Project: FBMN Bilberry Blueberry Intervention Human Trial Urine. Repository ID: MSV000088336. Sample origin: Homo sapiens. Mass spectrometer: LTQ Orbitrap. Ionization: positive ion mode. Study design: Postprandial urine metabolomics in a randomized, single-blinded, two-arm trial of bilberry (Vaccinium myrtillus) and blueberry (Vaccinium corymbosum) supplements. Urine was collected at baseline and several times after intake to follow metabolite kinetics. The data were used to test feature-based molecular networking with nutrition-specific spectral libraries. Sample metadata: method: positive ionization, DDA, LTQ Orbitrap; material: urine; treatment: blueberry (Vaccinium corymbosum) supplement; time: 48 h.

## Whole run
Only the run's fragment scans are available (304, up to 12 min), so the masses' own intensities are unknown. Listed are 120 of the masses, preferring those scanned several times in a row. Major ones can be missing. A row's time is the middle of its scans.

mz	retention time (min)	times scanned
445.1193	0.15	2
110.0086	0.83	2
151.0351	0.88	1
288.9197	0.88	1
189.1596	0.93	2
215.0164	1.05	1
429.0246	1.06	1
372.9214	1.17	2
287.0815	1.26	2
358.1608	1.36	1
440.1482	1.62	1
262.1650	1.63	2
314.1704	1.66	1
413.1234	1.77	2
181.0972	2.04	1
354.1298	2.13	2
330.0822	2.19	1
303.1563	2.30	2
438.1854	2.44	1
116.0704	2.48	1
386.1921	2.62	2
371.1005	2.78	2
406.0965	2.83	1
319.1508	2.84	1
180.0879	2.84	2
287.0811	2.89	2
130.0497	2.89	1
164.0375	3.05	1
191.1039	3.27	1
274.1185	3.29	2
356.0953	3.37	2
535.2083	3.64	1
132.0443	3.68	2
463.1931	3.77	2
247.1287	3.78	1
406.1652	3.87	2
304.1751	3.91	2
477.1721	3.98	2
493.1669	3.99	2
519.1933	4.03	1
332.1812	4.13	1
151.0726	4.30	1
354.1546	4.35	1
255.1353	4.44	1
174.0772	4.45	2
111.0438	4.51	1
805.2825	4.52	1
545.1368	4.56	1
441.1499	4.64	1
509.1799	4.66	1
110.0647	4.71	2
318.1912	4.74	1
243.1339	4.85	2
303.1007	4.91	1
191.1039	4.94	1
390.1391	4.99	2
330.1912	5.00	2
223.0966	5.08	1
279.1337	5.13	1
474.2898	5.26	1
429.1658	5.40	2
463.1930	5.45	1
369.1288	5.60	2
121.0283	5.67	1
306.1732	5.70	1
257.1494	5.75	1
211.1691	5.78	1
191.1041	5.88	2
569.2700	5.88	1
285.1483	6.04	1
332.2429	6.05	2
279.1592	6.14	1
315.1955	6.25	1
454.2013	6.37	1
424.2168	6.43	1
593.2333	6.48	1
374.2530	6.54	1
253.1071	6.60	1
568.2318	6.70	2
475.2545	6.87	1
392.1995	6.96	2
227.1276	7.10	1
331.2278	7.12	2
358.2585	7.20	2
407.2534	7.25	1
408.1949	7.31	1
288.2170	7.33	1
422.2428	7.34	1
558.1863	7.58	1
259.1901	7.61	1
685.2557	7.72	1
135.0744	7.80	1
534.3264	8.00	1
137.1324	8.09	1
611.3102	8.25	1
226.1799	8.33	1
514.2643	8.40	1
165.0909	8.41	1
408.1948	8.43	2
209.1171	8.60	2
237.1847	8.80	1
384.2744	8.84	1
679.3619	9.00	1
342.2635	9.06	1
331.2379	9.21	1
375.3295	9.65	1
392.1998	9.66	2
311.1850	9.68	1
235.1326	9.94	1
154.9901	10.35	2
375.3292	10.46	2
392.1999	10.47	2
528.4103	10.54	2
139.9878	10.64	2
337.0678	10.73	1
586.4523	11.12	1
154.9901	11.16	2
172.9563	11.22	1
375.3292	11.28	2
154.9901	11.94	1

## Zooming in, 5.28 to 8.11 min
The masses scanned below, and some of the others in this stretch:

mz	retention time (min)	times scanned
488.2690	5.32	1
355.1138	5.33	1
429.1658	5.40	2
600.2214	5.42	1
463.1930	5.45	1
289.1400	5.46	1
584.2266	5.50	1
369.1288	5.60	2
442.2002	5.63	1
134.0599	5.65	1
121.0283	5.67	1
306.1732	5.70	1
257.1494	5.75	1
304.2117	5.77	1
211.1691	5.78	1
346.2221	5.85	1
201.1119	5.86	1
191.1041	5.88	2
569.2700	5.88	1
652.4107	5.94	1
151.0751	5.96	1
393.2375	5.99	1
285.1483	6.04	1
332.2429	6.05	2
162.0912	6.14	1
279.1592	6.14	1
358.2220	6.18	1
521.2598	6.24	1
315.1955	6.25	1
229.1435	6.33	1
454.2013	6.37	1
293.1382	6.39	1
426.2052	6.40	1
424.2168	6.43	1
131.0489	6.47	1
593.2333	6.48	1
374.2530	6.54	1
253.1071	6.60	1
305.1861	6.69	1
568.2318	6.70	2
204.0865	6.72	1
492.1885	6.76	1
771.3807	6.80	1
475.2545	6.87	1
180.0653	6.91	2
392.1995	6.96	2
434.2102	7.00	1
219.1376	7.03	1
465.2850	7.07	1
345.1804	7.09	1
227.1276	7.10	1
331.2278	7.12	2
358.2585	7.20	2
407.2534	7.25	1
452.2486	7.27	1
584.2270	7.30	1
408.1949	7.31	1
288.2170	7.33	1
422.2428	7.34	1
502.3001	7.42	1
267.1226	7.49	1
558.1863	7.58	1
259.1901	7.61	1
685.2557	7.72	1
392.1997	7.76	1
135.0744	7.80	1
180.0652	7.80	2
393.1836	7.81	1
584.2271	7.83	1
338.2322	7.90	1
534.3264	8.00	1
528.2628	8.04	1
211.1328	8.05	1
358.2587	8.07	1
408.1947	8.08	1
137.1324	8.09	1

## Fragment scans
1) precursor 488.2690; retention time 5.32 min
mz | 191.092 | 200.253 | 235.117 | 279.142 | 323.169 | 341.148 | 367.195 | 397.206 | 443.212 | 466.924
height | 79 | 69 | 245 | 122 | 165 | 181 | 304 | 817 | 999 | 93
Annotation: Losses from the precursor: C2H7N to 443.212, C3H9NO2 to 397.206. Formula candidates: C20H42NO12+, score 0.48. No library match.

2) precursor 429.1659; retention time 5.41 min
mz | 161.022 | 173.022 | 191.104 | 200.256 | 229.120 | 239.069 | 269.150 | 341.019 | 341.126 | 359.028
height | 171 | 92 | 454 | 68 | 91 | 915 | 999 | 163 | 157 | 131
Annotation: Tentative composition C18H22ClN10O+. Confidence 0.70.
Peak formulas, by exact mass: 269.150: C14H17N6+; 239.069: C10H12ClN4O+; 229.120: C11H13N6+; 191.104: C8H11N6+; 173.022: C5H6ClN4O+; 161.022: C4H6ClN4O+

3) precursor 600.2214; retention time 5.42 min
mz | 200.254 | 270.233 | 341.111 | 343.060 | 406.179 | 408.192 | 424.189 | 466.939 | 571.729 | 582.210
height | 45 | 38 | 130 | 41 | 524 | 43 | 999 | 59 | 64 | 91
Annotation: Losses from the precursor: C6H8O6 to 424.189. Formula candidates: C34H34NO9+, score 0.76. Top candidate: [M+H]+ of C34H33NO9. Under C34H34NO9+: fragment formulas: 582.210 C34H32NO8+, 424.189 C28H26NO3+, 406.179 C28H24NO2+, 343.060 C21H11O5+. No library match.

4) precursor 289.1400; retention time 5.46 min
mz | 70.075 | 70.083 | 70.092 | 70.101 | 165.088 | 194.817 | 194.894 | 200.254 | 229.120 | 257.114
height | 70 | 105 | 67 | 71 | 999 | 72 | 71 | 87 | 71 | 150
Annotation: Losses from the precursor: CH4O to 257.114. No confident formula. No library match.

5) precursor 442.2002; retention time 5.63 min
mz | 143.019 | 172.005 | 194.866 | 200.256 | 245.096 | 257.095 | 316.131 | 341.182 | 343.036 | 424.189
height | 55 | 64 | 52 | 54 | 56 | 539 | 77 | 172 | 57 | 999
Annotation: Losses from the precursor: H2O to 424.189. Formula candidates: C20H32N3O6S+, score 0.60. Top candidate: [M+H]+ of C20H31N3O6S. Under C20H32N3O6S+: fragment formulas: 424.189 C20H30N3O5S+, 316.131 C13H22N3O4S+, 257.095 C11H17N2O3S+, 172.005 C6H6NO3S+. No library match.

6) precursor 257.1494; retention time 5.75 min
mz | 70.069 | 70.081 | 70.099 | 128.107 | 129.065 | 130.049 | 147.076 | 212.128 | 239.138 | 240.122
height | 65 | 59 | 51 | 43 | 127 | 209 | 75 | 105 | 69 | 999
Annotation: C12H21N2O4+; most likely C12H20N2O4 as [M+H]+. No structure assigned. Confidence 0.90. Likely class: Carboxylic acids and derivatives.
Peak formulas, by exact mass: 240.122: C12H18NO4+; 239.138: C12H19N2O3+; 212.128: C11H18NO3+; 147.076: C5H11N2O3+; 130.049: C5H8NO3+; 129.065: C5H9N2O2+; 128.107: C7H14NO+

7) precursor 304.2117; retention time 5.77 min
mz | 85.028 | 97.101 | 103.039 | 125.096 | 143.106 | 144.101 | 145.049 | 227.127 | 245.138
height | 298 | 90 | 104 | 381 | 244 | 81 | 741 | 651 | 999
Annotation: Ion formula C15H30NO5+; adduct and structure open. Confidence 0.98.
Peak formulas, by exact mass: 245.138: C12H21O5+; 227.127: C12H19O4+; 145.049: C6H9O4+; 144.101: C7H14NO2+; 143.106: C8H15O2+; 125.096: C8H13O+; 103.039: C4H7O3+; 97.101: C7H13+; 85.028: C4H5O2+

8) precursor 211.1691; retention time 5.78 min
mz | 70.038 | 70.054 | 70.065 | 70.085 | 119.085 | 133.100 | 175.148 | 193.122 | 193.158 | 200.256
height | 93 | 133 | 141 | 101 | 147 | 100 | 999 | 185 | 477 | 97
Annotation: Losses from the precursor: H2O to 193.158, 2 H2O to 175.148. No confident formula. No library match.

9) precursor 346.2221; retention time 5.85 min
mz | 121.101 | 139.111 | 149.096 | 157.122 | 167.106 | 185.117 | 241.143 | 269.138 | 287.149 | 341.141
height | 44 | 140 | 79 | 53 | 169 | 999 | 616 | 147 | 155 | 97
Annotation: C17H32NO6+; most likely C17H28O6 as [M+NH4]+. No structure assigned. Confidence 0.91.
Peak formulas, by exact mass: 287.149: C14H23O6+; 269.138: C14H21O5+; 241.143: C13H21O4+; 185.117: C10H17O3+; 167.106: C10H15O2+; 157.122: C9H17O2+; 149.096: C10H13O+; 139.111: C9H15O+; 121.101: C9H13+

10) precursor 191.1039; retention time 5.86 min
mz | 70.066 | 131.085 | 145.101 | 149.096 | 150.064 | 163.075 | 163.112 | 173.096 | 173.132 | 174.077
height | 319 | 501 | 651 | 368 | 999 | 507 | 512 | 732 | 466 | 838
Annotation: C8H11N6+; most likely C8H10N6 as [M+H]+. No structure assigned.

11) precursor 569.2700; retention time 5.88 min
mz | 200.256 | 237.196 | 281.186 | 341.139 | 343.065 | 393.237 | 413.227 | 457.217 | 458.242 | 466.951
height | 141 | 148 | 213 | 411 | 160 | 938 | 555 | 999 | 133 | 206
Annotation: Losses from the precursor: C6H8O6 to 393.237. No confident formula. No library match.

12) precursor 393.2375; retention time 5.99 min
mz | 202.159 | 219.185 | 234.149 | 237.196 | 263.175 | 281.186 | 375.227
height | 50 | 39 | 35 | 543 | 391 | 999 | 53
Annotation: [M+H]+ of C21H32N2O5; best candidate, uncertain: CC(C)CNCC(O)C(Cc1ccccc1)NC(=O)OC1COC2OCCC12. Confidence 0.51. Likely class: Benzene and substituted derivatives.
Candidates for C21H32N2O5 [M+H]+, with the chance of each: CC(C)CNCC(O)C(Cc1ccccc1)NC(=O)OC1COC2OCCC12, p=0.51; not listed, p=0.49
Peak formulas, by exact mass: 375.227: C21H31N2O4+; 281.186: C15H25N2O3+; 263.175: C15H23N2O2+; 237.196: C14H25N2O+; 202.159: C14H20N+

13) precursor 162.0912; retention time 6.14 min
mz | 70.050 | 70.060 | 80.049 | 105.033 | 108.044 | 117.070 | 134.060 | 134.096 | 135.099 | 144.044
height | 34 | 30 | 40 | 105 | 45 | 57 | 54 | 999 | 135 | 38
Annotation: Ion formula C10H12NO+; adduct and structure open. Confidence 1.00.
Peak formulas, by exact mass: 134.096: C9H12N+; 134.060: C8H8NO+; 117.070: C9H9+; 108.044: C6H6NO+; 105.033: C7H5O+

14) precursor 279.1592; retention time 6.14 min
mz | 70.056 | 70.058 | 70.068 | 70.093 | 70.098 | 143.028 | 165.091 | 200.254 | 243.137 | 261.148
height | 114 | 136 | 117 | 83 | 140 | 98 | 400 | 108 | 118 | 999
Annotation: Likely alpha-Cehc, Cc1c(C)c2c(c(C)c1O)CCC(C)(CCC(=O)O)O2 or a close isomer (C16H22O4, [M+H]+). Confidence 0.74. Likely class: Benzopyrans.
Candidates for C16H22O4 [M+H]+, with the chance of each: alpha-Cehc, Cc1c(C)c2c(c(C)c1O)CCC(C)(CCC(=O)O)O2, p=0.43; alpha-tocopheronolactone, Cc1c(C)c(O)c(CCC2(C)CCC(=O)O2)c(C)c1O, p=0.07; not listed, p=0.50
Peak formulas, by exact mass: 261.148: C16H21O3+; 243.137: C16H19O2+; 165.091: C10H13O2+

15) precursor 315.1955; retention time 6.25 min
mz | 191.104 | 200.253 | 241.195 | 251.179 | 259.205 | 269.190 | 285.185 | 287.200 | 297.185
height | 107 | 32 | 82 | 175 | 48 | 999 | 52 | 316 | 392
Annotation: Ion formula C20H27O3+; adduct and structure open. Confidence 0.99.
Peak formulas, by exact mass: 297.185: C20H25O2+; 287.200: C19H27O2+; 285.185: C19H25O2+; 269.190: C19H25O+; 259.205: C18H27O+; 251.179: C19H23+; 241.195: C18H25+

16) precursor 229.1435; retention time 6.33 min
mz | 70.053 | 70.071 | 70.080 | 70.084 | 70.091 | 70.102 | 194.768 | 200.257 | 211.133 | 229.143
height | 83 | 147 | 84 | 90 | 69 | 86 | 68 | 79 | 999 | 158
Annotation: Tentative composition C12H21O4+. Confidence 0.71.
Peak formulas, by exact mass: 229.143: precursor; 211.133: C12H19O3+

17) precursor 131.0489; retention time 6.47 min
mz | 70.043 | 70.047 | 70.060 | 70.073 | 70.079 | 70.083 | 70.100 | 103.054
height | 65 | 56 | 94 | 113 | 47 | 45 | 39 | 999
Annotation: C9H7O+; most likely C9H6O as [M+H]+. No structure assigned. Confidence 0.82.
Peak formulas, by exact mass: 103.054: C8H7+

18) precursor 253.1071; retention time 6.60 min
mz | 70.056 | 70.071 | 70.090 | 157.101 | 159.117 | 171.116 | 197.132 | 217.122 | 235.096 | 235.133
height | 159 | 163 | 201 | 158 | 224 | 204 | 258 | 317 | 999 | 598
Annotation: C13H17O5+; most likely C13H16O5 as [M+H]+. No structure assigned. Some main peaks are unassigned, so the spectrum may be mixed.

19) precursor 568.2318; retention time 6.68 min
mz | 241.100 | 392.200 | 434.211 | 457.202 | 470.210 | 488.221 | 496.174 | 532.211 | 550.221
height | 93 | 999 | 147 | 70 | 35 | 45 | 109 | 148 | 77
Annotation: Losses from the precursor: 2 H2O to 532.211, C6H8O6 to 392.200. Formula candidates: C34H34NO7+, score 0.83; C26H38N3O9S+, score 0.14. Under C34H34NO7+: peaks explained: 550.221 C34H32NO6+, 532.211 C34H30NO5+, 496.174 C30H26NO6+, 488.221 C33H30NO3+, 434.211 C30H28NO2+, 392.200 C28H26NO+, 241.100 C19H13+. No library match.

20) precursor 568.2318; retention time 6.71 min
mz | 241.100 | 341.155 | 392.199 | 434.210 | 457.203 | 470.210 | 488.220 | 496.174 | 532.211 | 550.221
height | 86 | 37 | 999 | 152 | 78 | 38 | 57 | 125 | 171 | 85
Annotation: Losses from the precursor: 2 H2O to 532.211, C6H8O6 to 392.199. Formula candidates: C34H34NO7+, score 0.81; C26H38N3O9S+, score 0.08. Under C34H34NO7+: assigned ions: 550.221 C34H32NO6+, 532.211 C34H30NO5+, 496.174 C30H26NO6+, 488.220 C33H30NO3+, 434.210 C30H28NO2+, 392.199 C28H26NO+, 241.100 C19H13+. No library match.

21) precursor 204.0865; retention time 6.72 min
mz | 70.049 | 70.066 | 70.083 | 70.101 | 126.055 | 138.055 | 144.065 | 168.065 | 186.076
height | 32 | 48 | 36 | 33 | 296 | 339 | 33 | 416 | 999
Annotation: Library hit: N-acetylglucosamine; C8H15NO6; [M+H-H2O]+; CC(O)=NC1C(O)OC(CO)C(O)C1O. Alternative with the same formula: N-Acetyl-D-Mannosamine (CC(O)=NC(C=O)C(O)C(O)C(O)CO). Class: Organic oxygen compounds / Organooxygen compounds.
Peak formulas, by exact mass: 186.076: C8H12NO4+; 168.065: C8H10NO3+; 144.065: C6H10NO3+; 138.055: C7H8NO2+; 126.055: C6H8NO2+

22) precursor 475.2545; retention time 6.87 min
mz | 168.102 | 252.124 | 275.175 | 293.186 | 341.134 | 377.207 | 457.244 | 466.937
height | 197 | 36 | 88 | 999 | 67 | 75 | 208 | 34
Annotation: Tentative composition C24H35N4O6+. Confidence 0.70.
Peak formulas, by exact mass: 457.244: C24H33N4O5+; 377.207: C20H29N2O5+; 293.186: C16H25N2O3+; 275.175: C16H23N2O2+; 168.102: C9H14NO2+

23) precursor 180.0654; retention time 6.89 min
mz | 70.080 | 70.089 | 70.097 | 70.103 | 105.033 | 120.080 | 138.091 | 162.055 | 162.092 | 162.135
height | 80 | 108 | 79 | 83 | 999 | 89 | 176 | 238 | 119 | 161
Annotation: [M+H]+ of C9H9NO3; a weak lead is Hippuric acid, O=C(O)CNC(=O)c1ccccc1 or something close to it. Confidence 0.61. Likely class: Benzene and substituted derivatives.
Candidates for C9H9NO3 [M+H]+, with the chance of each: Hippuric acid, O=C(O)CNC(=O)c1ccccc1, p=0.35; not listed, p=0.65
Peak formulas, by exact mass: 162.055: C9H8NO2+; 105.033: C7H5O+

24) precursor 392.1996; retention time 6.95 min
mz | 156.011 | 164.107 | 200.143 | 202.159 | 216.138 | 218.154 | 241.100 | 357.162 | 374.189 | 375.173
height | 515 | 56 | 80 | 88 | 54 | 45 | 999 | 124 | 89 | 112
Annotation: [M+H]+ of C20H29N3O3S; a weak lead is CC(C)CN(CC(O)C(N)Cc1ccccc1)S(=O)(=O)c1ccc(N)cc1 or something close to it. Confidence 0.53. Likely class: Benzene and substituted derivatives.
Candidates for C20H29N3O3S [M+H]+, with the chance of each: CC(C)CN(CC(O)C(N)Cc1ccccc1)S(=O)(=O)c1ccc(N)cc1, p=0.42; not listed, p=0.58
Peak formulas, by exact mass: 375.173: C20H27N2O3S+; 374.189: C20H28N3O2S+; 357.162: C20H25N2O2S+; 241.100: C11H17N2O2S+; 218.154: C14H20NO+; 216.138: C14H18NO+; 202.159: C14H20N+; 200.143: C14H18N+; 164.107: C10H14NO+; 156.011: C6H6NO2S+

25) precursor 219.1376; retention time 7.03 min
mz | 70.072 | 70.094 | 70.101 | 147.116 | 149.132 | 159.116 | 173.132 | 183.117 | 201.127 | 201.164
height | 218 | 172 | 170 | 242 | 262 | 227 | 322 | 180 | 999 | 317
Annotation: Losses from the precursor: H2O to 201.127, 2 H2O to 183.117, CH2O2 to 173.132, C2H4O2 to 159.116. No confident formula. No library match.

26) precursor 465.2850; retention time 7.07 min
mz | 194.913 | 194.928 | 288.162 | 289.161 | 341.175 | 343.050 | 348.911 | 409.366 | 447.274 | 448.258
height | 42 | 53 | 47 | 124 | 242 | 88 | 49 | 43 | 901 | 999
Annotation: Ion formula C27H37N4O3+; adduct and structure open. Confidence 0.95.
Peak formulas, by exact mass: 448.258: C27H34N3O3+; 447.274: C27H35N4O2+

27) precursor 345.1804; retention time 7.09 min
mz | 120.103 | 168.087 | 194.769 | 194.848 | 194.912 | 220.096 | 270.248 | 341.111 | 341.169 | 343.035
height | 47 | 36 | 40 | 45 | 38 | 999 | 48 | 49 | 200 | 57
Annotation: C19H25N2O4+; most likely C19H24N2O4 as [M+H]+. No structure assigned. Confidence 0.84.
Peak formulas, by exact mass: 220.096: C12H14NO3+

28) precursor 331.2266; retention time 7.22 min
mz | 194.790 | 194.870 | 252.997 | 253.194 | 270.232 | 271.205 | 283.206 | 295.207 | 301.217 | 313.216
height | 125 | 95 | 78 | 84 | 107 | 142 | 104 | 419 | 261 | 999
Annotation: C21H31O3+; most likely C21H30O3 as [M+H]+. No structure assigned. Confidence 0.71. Likely class: Steroids and steroid derivatives.
Peak formulas, by exact mass: 313.216: C21H29O2+; 301.217: C20H29O2+; 283.206: C20H27O+; 271.205: C19H27O+; 253.194: C19H25+

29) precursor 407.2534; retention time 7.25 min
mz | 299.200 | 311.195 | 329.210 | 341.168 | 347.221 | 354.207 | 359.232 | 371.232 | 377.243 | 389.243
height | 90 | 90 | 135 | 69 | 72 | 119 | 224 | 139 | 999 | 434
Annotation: C22H35N2O5+; most likely C22H34N2O5 as [M+H]+. No structure assigned. Confidence 0.79.
Peak formulas, by exact mass: 389.243: C22H33N2O4+; 377.243: C21H33N2O4+; 371.232: C22H31N2O3+; 359.232: C21H31N2O3+; 354.207: C22H28NO3+; 347.221: C21H31O4+; 329.210: C21H29O3+; 311.195: C16H27N2O4+; 299.200: C20H27O2+

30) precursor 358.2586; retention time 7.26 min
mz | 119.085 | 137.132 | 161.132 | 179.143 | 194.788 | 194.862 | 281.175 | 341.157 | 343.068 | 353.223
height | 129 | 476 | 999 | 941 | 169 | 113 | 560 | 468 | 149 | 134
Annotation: Tentative composition C19H36NO5+. Confidence 0.73.
Peak formulas, by exact mass: 281.175: C16H25O4+; 179.143: C12H19O+; 161.132: C12H17+; 137.132: C10H17+; 119.085: C9H11+

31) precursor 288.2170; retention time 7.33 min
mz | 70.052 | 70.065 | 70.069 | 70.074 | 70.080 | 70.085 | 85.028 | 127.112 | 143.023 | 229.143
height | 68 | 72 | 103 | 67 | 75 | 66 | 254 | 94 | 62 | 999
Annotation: Ion formula C15H30NO4+; adduct and structure open. Confidence 1.00.
Peak formulas, by exact mass: 229.143: C12H21O4+; 127.112: C8H15O+; 85.028: C4H5O2+; 70.065: C4H8N+

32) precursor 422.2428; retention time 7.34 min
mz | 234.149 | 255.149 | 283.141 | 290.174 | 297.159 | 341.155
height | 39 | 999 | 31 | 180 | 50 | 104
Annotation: C25H32N3O3+; most likely C25H31N3O3 as [M+H]+. No structure assigned. Confidence 0.77.
Peak formulas, by exact mass: 297.159: C18H21N2O2+; 290.174: C17H24NO3+; 255.149: C16H19N2O+

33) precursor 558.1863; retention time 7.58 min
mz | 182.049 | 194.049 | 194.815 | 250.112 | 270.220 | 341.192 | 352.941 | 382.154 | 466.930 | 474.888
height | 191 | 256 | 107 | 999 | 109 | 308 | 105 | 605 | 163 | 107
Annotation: Tentative composition C22H32N5O10S+. Confidence 0.54.
Peak formulas, by exact mass: 382.154: C16H24N5O4S+; 270.220: C19H28N+; 250.112: C11H16N5S+; 194.049: C7H8N5S+; 182.049: C6H8N5S+

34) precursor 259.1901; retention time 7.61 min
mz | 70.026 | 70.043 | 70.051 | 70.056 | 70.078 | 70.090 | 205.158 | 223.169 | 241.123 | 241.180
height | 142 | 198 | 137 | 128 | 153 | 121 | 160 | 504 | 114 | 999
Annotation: C14H27O4+; most likely C14H26O4 as [M+H]+. No structure assigned. Confidence 0.90.
Candidates for C14H26O4 [M+H]+, with the chance of each: Tetradecanedioic acid, O=C(O)CCCCCCCCCCCCC(=O)O, p=0.32; CCC(O)(CC)C1(C)CCC(C(=O)O)C(C)(C)O1, p=0.05; not listed, p=0.63
Peak formulas, by exact mass: 241.180: C14H25O3+; 223.169: C14H23O2+; 205.158: C14H21O+

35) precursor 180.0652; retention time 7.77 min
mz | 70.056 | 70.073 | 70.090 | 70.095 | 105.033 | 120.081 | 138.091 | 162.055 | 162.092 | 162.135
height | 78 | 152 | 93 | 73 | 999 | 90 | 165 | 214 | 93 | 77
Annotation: [M+H]+ of C9H9NO3; a weak lead is Hippuric acid, O=C(O)CNC(=O)c1ccccc1 or something close to it. Confidence 0.62. Likely class: Benzene and substituted derivatives.
Candidates for C9H9NO3 [M+H]+, with the chance of each: Hippuric acid, O=C(O)CNC(=O)c1ccccc1, p=0.35; not listed, p=0.65
Peak formulas, by exact mass: 162.055: C9H8NO2+; 105.033: C7H5O+

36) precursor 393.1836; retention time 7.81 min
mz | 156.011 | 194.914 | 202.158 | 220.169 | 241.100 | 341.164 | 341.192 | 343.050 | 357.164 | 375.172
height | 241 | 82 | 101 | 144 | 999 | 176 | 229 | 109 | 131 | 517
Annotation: Tentative composition C20H29N2O4S+. Confidence 0.54.
Peak formulas, by exact mass: 375.172: C20H27N2O3S+; 341.164: C17H27NO4S+•; 220.169: C14H22NO+; 202.158: C14H20N+; 156.011: C6H6NO2S+

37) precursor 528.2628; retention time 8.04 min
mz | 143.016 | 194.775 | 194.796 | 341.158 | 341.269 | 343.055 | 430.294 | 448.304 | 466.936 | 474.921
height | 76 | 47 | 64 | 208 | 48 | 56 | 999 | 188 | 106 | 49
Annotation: Tentative composition C26H42NO8S+. Confidence 0.56.
Peak formulas, by exact mass: 448.304: C26H42NO5+; 430.294: C26H40NO4+; 341.269: C20H37O4+; 341.158: C17H25O7+; 143.016: C6H7O2S+

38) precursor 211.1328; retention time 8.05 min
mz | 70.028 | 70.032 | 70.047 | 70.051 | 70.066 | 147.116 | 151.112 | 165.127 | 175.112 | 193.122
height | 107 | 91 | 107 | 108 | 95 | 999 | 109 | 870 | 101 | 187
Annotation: Ion formula C12H19O3+; adduct and structure open. Confidence 1.00.
Peak formulas, by exact mass: 193.122: C12H17O2+; 175.112: C12H15O+; 165.127: C11H17O+; 151.112: C10H15O+; 147.116: C11H15+

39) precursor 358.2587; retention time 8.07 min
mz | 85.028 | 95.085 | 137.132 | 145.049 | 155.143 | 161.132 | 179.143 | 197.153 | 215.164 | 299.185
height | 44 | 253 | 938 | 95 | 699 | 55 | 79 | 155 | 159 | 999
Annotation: Ion formula C19H36NO5+; adduct and structure open. Confidence 0.99.
Peak formulas, by exact mass: 299.185: C16H27O5+; 215.164: C12H23O3+; 197.153: C12H21O2+; 179.143: C12H19O+; 161.132: C12H17+; 155.143: C10H19O+; 145.049: C6H9O4+; 137.132: C10H17+; 95.085: C7H11+; 85.028: C4H5O2+

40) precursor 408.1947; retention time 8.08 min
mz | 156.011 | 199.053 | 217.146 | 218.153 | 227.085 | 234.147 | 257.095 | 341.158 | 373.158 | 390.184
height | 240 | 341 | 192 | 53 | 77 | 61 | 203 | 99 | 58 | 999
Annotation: C20H30N3O4S+; most likely C20H29N3O4S as [M+H]+. No structure assigned. Confidence 0.81. Likely class: Benzene and substituted derivatives.
Candidates for C20H29N3O4S [M+H]+, with the chance of each: CC(C)(O)CN(CC(O)C(N)Cc1ccccc1)S(=O)(=O)c1ccc(N)cc1, p=0.14; CC(C)CN(CC(O)C(N)Cc1ccccc1O)S(=O)(=O)c1ccc(N)cc1 (in silico), p=0.05; CC(C)CN(CC(O)C(N)Cc1cccc(O)c1)S(=O)(=O)c1ccc(N)cc1 (in silico), p=0.05; not listed, p=0.76
Peak formulas, by exact mass: 390.184: C20H28N3O3S+; 373.158: C20H25N2O3S+; 257.095: C11H17N2O3S+; 218.153: C14H20NO+; 217.146: C14H19NO+•; 156.011: C6H6NO2S+

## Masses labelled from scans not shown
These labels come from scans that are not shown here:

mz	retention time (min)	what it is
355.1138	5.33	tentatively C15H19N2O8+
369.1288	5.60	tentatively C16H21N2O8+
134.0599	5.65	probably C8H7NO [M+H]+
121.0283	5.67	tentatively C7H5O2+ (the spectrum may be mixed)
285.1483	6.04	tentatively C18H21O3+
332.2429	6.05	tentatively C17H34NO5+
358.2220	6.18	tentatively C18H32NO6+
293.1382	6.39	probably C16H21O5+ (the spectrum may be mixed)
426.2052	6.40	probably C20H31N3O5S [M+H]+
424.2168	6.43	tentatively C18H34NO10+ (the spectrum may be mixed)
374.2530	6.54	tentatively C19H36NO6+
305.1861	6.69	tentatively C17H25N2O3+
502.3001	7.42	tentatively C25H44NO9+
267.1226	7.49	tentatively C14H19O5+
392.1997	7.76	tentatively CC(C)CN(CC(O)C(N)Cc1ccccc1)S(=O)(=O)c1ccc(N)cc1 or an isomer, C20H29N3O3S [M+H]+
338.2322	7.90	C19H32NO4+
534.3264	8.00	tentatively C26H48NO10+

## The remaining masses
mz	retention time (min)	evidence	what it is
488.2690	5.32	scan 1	unlabelled
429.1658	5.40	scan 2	tentatively C18H22ClN10O+
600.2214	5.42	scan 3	unlabelled
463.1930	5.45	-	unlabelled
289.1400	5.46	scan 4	unlabelled
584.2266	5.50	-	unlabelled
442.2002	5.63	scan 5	unlabelled
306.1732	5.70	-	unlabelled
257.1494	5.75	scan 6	probably C12H20N2O4 [M+H]+
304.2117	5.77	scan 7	C15H30NO5+
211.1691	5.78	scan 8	unlabelled
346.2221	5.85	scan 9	probably C17H28O6 [M+NH4]+
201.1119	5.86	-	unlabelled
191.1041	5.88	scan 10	probably C8H10N6 [M+H]+
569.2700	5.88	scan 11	unlabelled
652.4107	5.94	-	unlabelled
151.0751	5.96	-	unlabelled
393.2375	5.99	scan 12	tentatively CC(C)CNCC(O)C(Cc1ccccc1)NC(=O)OC1COC2OCCC12, C21H32N2O5 [M+H]+
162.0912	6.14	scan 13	C10H12NO+
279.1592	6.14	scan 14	likely alpha-Cehc or an isomer, C16H22O4 [M+H]+
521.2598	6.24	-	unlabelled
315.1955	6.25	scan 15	C20H27O3+
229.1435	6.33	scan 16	tentatively C12H21O4+
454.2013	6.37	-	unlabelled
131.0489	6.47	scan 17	probably C9H6O [M+H]+
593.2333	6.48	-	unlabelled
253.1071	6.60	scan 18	probably C13H16O5 [M+H]+ (the spectrum may be mixed)
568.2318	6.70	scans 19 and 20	unlabelled
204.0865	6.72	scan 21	putatively N-acetylglucosamine or an isomer, C8H15NO6 [M+H-H2O]+
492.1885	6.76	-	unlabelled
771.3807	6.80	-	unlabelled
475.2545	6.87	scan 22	tentatively C24H35N4O6+
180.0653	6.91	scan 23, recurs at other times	tentatively Hippuric acid or an isomer, C9H9NO3 [M+H]+ (perhaps background, or a peak's tail)
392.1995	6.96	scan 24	tentatively CC(C)CN(CC(O)C(N)Cc1ccccc1)S(=O)(=O)c1ccc(N)cc1 or an isomer, C20H29N3O3S [M+H]+
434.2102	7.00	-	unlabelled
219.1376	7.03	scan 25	unlabelled
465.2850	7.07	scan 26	C27H37N4O3+
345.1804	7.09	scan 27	probably C19H24N2O4 [M+H]+
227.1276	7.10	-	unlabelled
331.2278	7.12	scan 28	probably C21H30O3 [M+H]+
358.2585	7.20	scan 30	tentatively C19H36NO5+
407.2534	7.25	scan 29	probably C22H34N2O5 [M+H]+
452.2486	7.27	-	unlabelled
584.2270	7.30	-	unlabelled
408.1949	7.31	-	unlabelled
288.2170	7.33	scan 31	C15H30NO4+
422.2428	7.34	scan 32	probably C25H31N3O3 [M+H]+
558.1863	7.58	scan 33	tentatively C22H32N5O10S+
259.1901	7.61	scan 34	probably C14H26O4 [M+H]+
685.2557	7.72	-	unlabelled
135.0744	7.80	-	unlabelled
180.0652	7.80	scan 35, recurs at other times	tentatively Hippuric acid or an isomer, C9H9NO3 [M+H]+ (perhaps background, or a peak's tail)
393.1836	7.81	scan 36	tentatively C20H29N2O4S+
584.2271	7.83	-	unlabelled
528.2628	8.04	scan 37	tentatively C26H42NO8S+
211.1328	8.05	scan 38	C12H19O3+
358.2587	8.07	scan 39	C19H36NO5+
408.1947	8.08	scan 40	probably C20H29N3O4S [M+H]+
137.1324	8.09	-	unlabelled